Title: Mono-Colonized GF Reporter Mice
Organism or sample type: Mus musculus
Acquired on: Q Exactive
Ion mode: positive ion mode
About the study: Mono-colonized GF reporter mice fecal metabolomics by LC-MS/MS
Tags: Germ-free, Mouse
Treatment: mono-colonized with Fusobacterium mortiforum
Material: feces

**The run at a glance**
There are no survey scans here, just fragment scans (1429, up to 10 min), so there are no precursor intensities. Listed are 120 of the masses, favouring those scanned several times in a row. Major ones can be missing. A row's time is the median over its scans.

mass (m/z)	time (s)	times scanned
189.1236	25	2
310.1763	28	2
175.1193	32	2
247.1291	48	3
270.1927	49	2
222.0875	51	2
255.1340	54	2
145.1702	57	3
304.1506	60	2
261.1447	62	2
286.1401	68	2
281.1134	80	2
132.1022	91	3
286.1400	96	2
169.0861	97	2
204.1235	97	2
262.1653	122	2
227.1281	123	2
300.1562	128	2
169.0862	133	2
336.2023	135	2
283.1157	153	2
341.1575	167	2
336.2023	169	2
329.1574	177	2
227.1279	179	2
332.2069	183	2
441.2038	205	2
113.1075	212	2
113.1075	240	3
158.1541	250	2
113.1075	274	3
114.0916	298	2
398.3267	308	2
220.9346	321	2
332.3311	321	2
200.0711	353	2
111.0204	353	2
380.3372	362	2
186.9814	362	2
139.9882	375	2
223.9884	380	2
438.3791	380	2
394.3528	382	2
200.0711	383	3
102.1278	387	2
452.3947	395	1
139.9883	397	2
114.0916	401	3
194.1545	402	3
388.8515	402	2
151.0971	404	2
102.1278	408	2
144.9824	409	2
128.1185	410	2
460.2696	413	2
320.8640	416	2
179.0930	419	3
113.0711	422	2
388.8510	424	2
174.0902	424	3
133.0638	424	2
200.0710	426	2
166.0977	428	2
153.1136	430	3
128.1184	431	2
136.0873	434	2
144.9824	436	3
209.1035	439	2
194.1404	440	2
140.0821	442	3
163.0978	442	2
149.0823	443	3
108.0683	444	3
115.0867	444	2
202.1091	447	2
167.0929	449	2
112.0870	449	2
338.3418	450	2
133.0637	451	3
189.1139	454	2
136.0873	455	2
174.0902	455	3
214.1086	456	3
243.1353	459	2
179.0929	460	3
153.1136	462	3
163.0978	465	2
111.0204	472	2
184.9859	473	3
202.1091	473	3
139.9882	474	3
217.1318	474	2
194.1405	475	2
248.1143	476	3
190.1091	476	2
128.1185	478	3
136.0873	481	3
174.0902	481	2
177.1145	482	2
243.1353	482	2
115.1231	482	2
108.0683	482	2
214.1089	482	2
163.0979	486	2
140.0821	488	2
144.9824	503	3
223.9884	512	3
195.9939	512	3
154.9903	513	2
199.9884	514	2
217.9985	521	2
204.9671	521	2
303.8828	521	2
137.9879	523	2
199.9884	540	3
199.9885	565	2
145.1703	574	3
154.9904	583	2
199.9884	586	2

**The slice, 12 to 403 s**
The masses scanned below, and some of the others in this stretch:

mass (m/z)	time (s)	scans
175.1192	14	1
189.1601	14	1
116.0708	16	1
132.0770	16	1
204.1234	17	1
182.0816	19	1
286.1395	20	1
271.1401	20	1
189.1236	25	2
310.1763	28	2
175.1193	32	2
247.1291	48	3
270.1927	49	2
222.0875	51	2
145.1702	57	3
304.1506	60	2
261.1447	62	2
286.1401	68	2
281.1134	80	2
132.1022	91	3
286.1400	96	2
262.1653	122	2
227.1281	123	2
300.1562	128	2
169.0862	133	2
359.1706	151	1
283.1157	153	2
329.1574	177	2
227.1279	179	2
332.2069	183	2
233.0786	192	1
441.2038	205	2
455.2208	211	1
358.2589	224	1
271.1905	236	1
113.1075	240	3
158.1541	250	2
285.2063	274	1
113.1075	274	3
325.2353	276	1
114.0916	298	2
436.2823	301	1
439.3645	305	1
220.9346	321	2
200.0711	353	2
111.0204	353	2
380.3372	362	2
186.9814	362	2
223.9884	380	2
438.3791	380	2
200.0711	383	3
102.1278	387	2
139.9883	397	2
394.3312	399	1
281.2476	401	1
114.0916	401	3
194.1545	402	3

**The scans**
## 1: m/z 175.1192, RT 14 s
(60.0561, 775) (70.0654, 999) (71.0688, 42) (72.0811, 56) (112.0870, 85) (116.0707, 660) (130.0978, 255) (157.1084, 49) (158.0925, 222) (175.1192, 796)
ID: Arginine, C6H14N4O2, [M+H]+, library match (level 2). SMILES N=C(N)NCCCC(N)C(=O)O. Compound class: Carboxylic acids and derivatives.
Assigned peaks:
- 70.0654 C4H8N+
- 72.0811 C4H10N+
- 112.0870 C5H10N3+ (loss of CH5NO2)
- 116.0707 C5H10NO2+ (*CCCC(N)C(=O)O)
- 130.0978 C5H12N3O+ (loss of CH3NO)
- 157.1084 C6H13N4O+ (loss of H2O)
- 158.0925 C6H12N3O2+ (loss of NH3)
- 175.1192 precursor

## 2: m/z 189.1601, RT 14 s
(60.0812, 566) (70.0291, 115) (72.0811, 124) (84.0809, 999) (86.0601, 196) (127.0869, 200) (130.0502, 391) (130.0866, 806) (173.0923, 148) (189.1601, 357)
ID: [M+H]+ of C9H20N2O2. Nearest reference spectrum Nepsilon,nepsilon,nepsilon-trimethyllysine, C[N+](C)(C)CCCCC(N)C(=O)[O-]; the fit is partial, so an isomer is as likely. (Organic acids and derivatives > Carboxylic acids and derivatives).
Assigned peaks:
- 60.0812 C3H10N+
- 84.0809 C5H10N+
- 130.0866 C6H12NO2+ (loss of C3H9N)
- 189.1601 precursor

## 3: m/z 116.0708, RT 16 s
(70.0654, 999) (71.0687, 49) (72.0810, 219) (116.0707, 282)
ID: Ion formula C5H10NO2+; adduct and structure open. Likely class: Carboxylic acids and derivatives. May be an in-source fragment.
Assigned peaks:
- 70.0654 C4H8N+ (loss of CH2O2)
- 72.0810 C4H10N+ (loss of CO2)
- 116.0707 precursor

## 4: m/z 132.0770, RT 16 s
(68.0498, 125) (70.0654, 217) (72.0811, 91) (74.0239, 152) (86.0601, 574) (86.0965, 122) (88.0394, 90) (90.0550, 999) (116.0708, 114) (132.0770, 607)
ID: [M+H]+ of C4H9N3O2. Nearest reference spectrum Creatine, CN(CC(=O)O)C(=N)N; the fit is partial, so an isomer is as likely. Compound class: Carboxylic acids and derivatives.
Assigned peaks:
- 90.0550 C3H8NO2+ (loss of CH2N2)
- 132.0770 precursor

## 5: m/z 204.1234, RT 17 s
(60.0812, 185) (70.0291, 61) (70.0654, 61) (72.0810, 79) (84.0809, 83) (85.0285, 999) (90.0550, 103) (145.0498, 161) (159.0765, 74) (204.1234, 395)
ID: Ion formula C9H18NO4+; adduct and structure open.
Assigned peaks:
- 60.0812 C3H10N+
- 70.0291 C3H4NO+
- 70.0654 C4H8N+
- 72.0810 C4H10N+
- 84.0809 C5H10N+
- 85.0285 C4H5O2+
- 90.0550 C3H8NO2+
- 145.0498 C6H9O4+ (loss of C3H9N)
- 204.1234 precursor

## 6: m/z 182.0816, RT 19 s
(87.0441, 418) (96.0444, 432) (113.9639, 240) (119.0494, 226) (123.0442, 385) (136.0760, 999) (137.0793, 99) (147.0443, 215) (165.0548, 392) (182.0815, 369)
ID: Formula C9H11NO3, ion [M+H]+. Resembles Tyrosine (NC(Cc1ccc(O)cc1)C(=O)O) but not peak for peak; possibly an isomer. Class: Organic acids and derivatives / Carboxylic acids and derivatives.
Assigned peaks:
- 119.0494 C8H7O+ (loss of CH5NO2)
- 123.0442 C7H7O2+ (loss of C2H5NO)
- 136.0760 C8H10NO+ (loss of CH2O2)
- 147.0443 C9H7O2+ (loss of H2O + NH3)
- 165.0548 C9H9O3+ (loss of NH3)
- 182.0815 precursor

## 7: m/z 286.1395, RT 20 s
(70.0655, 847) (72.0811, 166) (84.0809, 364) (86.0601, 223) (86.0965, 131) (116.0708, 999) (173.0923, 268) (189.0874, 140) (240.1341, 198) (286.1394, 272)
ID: Likely formula C12H19N3O5 ([M+H]+, ion C12H20N3O5+).
Assigned peaks:
- 70.0655 C4H8N+
- 72.0811 C4H10N+
- 84.0809 C5H10N+
- 86.0601 C4H8NO+
- 86.0965 C5H12N+
- 116.0708 C5H10NO2+
- 173.0923 C7H13N2O3+
- 189.0874 C7H13N2O4+ (loss of C5H7NO)
- 240.1341 C11H18N3O3+ (loss of CH2O2)
- 286.1394 precursor
Ranked candidates for C12H19N3O5 [M+H]+:
- O=C(NCC(=O)N1CCCC1C(=O)O)C1CC(O)CN1 (in silico) 14%
- NCC(=O)N1CC(O)CC1C(=O)N1CCCC1C(=O)O 4%
- something else 82%

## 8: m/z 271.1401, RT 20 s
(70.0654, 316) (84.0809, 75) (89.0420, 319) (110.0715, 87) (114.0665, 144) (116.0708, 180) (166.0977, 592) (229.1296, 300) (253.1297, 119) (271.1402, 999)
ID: Likely formula C11H18N4O4 ([M+H]+, ion C11H19N4O4+). Likely class: Carboxylic acids and derivatives.
Assigned peaks:
- 70.0654 C4H8N+
- 84.0809 C5H10N+
- 110.0715 C5H8N3+
- 114.0665 C4H8N3O+
- 116.0708 C5H10NO2+
- 166.0977 C8H12N3O+
- 229.1296 C9H17N4O3+ (loss of C2H2O)
- 253.1297 C11H17N4O3+ (loss of H2O)
- 271.1402 precursor
Ranked candidates for C11H18N4O4 [M+H]+:
- CC(=O)NC(CCCN=C1NC(=O)C(C)N1)C(=O)O (in silico) 20%
- something else 80%

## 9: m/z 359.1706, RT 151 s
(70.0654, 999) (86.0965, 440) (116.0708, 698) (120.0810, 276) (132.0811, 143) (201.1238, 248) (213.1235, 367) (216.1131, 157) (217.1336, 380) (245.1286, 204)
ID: By mass alone: 132.0811 C9H10N+, 120.0810 C8H10N+, 116.0708 C5H10NO2+, 86.0965 C5H12N+, 70.0654 C4H8N+. Commonly read as 120.0810 (phenylalanine immonium), 86.0965 (leucine or isoleucine immonium), 70.0654 (proline immonium), though other structures fit.

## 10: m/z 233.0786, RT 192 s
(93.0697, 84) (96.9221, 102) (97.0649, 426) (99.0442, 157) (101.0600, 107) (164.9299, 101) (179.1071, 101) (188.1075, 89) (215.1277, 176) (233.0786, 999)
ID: By mass alone: 101.0600 C5H9O2+, 99.0442 C5H7O2+, 97.0649 C6H9O+, 93.0697 C7H9+.

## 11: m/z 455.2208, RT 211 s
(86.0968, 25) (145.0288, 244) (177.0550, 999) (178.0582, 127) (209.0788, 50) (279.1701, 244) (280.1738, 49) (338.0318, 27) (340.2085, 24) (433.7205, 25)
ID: Formula candidates: C22H35N2O6S+, score 0.34.

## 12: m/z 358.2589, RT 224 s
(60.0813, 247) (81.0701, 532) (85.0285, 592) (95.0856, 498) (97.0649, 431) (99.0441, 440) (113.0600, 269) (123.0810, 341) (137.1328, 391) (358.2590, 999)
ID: Fragments are those of a acylcarnitine. Mass fits CAR 12:1;O, C19H35NO5, as [M+H]+.
Assigned peaks:
- 60.0813 C3H10N+
- 81.0701 C6H9+
- 85.0285 C4H5O2+
- 95.0856 C7H11+
- 97.0649 C6H9O+
- 99.0441 C5H7O2+
- 113.0600 C6H9O2+
- 123.0810 C8H11O+
- 137.1328 C10H17+
- 358.2590 precursor

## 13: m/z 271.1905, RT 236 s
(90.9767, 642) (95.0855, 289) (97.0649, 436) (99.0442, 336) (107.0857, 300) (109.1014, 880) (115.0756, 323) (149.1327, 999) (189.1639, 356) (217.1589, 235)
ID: Likely formula C15H26O4 ([M+H]+, ion C15H27O4+).
Assigned peaks:
- 95.0855 C7H11+
- 97.0649 C6H9O+
- 99.0442 C5H7O2+
- 107.0857 C8H11+
- 109.1014 C8H13+
- 115.0756 C6H11O2+
- 149.1327 C11H17+
- 189.1639 C14H21+
- 217.1589 C15H21O+ (loss of 3 H2O)

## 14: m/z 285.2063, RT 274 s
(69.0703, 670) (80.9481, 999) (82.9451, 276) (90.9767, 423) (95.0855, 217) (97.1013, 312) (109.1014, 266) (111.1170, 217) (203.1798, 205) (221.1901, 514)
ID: Ion formula C16H29O4+; adduct and structure open.
Assigned peaks:
- 69.0703 C5H9+
- 95.0855 C7H11+
- 97.1013 C7H13+
- 109.1014 C8H13+
- 111.1170 C8H15+
- 203.1798 C15H23+
- 221.1901 C15H25O+ (loss of CH2O2 + H2O)

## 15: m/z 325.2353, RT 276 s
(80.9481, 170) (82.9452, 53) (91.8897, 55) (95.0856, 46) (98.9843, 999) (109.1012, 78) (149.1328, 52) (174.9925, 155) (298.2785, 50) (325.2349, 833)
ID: By mass alone: 109.1012 C8H13+.

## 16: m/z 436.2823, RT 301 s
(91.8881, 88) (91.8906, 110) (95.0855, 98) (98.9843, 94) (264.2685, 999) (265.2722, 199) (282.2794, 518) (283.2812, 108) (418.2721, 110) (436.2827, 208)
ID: Formula candidates: C21H43NO6P+, score 0.80. If right, neutral C21H42NO6P, [M+H]+. If C21H43NO6P+: assigned ions: 418.2721 C21H41NO5P+, 282.2794 C18H36NO+, 264.2685 C18H34N+, 98.9843 H4O4P+, 95.0855 C7H11+. Losses from the precursor: H2O to 418.2721.

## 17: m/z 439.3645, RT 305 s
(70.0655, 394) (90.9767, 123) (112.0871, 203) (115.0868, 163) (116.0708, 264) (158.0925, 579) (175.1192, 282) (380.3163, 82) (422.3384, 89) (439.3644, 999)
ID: Tentatively the lipid FA 18:1 amide of arginine (C24H46N4O3, [M+H]+).
Assigned peaks:
- 70.0655 C4H8N+
- 112.0871 C5H10N3+
- 115.0868 C5H11N2O+
- 116.0708 C5H10NO2+
- 158.0925 C6H12N3O2+
- 175.1192 C6H15N4O2+
- 380.3163 C23H42NO3+ (loss of CH5N3)
- 422.3384 C24H44N3O3+ (loss of NH3)
- 439.3644 precursor

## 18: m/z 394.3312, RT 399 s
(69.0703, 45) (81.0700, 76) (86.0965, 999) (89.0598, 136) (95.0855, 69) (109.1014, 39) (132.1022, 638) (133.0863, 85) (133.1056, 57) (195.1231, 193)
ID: Tentatively the lipid FA 18:2 amide of leucine (C24H43NO3, [M+H]+).
Assigned peaks:
- 69.0703 C5H9+
- 81.0700 C6H9+
- 86.0965 C5H12N+
- 95.0855 C7H11+
- 132.1022 C6H14NO2+

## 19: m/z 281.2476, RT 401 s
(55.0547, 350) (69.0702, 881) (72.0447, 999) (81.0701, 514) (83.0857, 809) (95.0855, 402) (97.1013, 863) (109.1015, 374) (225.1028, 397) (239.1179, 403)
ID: Ion formula C18H33O2+; adduct and structure open.
Assigned peaks:
- 55.0547 C4H7+
- 69.0702 C5H9+
- 81.0701 C6H9+
- 83.0857 C6H11+
- 95.0855 C7H11+
- 97.1013 C7H13+
- 109.1015 C8H13+

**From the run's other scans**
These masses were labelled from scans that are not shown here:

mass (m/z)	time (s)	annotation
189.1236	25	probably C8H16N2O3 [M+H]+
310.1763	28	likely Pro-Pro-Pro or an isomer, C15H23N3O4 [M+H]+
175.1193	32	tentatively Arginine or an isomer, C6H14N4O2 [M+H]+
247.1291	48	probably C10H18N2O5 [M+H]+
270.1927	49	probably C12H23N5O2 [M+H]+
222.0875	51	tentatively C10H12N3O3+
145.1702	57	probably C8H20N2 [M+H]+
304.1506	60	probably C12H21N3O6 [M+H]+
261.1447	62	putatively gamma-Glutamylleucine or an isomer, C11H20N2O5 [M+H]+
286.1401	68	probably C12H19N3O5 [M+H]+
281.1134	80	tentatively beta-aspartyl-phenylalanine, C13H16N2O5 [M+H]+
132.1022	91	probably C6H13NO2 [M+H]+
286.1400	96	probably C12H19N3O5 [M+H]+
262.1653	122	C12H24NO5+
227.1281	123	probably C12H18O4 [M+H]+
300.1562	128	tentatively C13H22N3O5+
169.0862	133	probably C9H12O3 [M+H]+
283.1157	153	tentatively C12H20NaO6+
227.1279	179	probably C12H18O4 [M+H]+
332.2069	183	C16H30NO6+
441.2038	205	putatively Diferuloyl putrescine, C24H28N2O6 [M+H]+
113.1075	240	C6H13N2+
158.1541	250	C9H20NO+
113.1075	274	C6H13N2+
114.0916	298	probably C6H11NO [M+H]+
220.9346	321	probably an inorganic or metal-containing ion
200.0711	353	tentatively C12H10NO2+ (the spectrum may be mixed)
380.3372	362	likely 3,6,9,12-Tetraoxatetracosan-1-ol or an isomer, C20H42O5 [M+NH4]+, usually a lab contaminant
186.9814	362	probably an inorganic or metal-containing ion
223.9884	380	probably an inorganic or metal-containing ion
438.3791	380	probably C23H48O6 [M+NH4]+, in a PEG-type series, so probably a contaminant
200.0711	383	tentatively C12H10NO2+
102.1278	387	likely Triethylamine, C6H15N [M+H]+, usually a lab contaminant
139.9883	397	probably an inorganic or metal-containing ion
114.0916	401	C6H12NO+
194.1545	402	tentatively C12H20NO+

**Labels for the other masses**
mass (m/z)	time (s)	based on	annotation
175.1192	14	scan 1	putatively Arginine, C6H14N4O2 [M+H]+
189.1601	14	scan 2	tentatively Nepsilon,nepsilon,nepsilon-trimethyllysine or an isomer, C9H20N2O2 [M+H]+
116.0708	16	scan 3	C5H10NO2+
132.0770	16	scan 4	tentatively Creatine or an isomer, C4H9N3O2 [M+H]+
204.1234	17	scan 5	C9H18NO4+
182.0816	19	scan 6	tentatively Tyrosine or an isomer, C9H11NO3 [M+H]+
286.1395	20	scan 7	probably C12H19N3O5 [M+H]+
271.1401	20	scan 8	probably C11H18N4O4 [M+H]+
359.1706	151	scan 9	unknown
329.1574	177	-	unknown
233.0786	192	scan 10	unknown
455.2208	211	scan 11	unknown
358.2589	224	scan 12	CAR 12:1;O, C19H35NO5 [M+H]+
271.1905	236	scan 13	probably C15H26O4 [M+H]+
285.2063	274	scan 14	C16H29O4+
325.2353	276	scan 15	unknown
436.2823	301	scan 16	unknown
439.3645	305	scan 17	tentatively FA 18:1 amide of arginine, C24H46N4O3 [M+H]+
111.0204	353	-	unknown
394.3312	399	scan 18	tentatively FA 18:2 amide of leucine, C24H43NO3 [M+H]+
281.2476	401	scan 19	C18H33O2+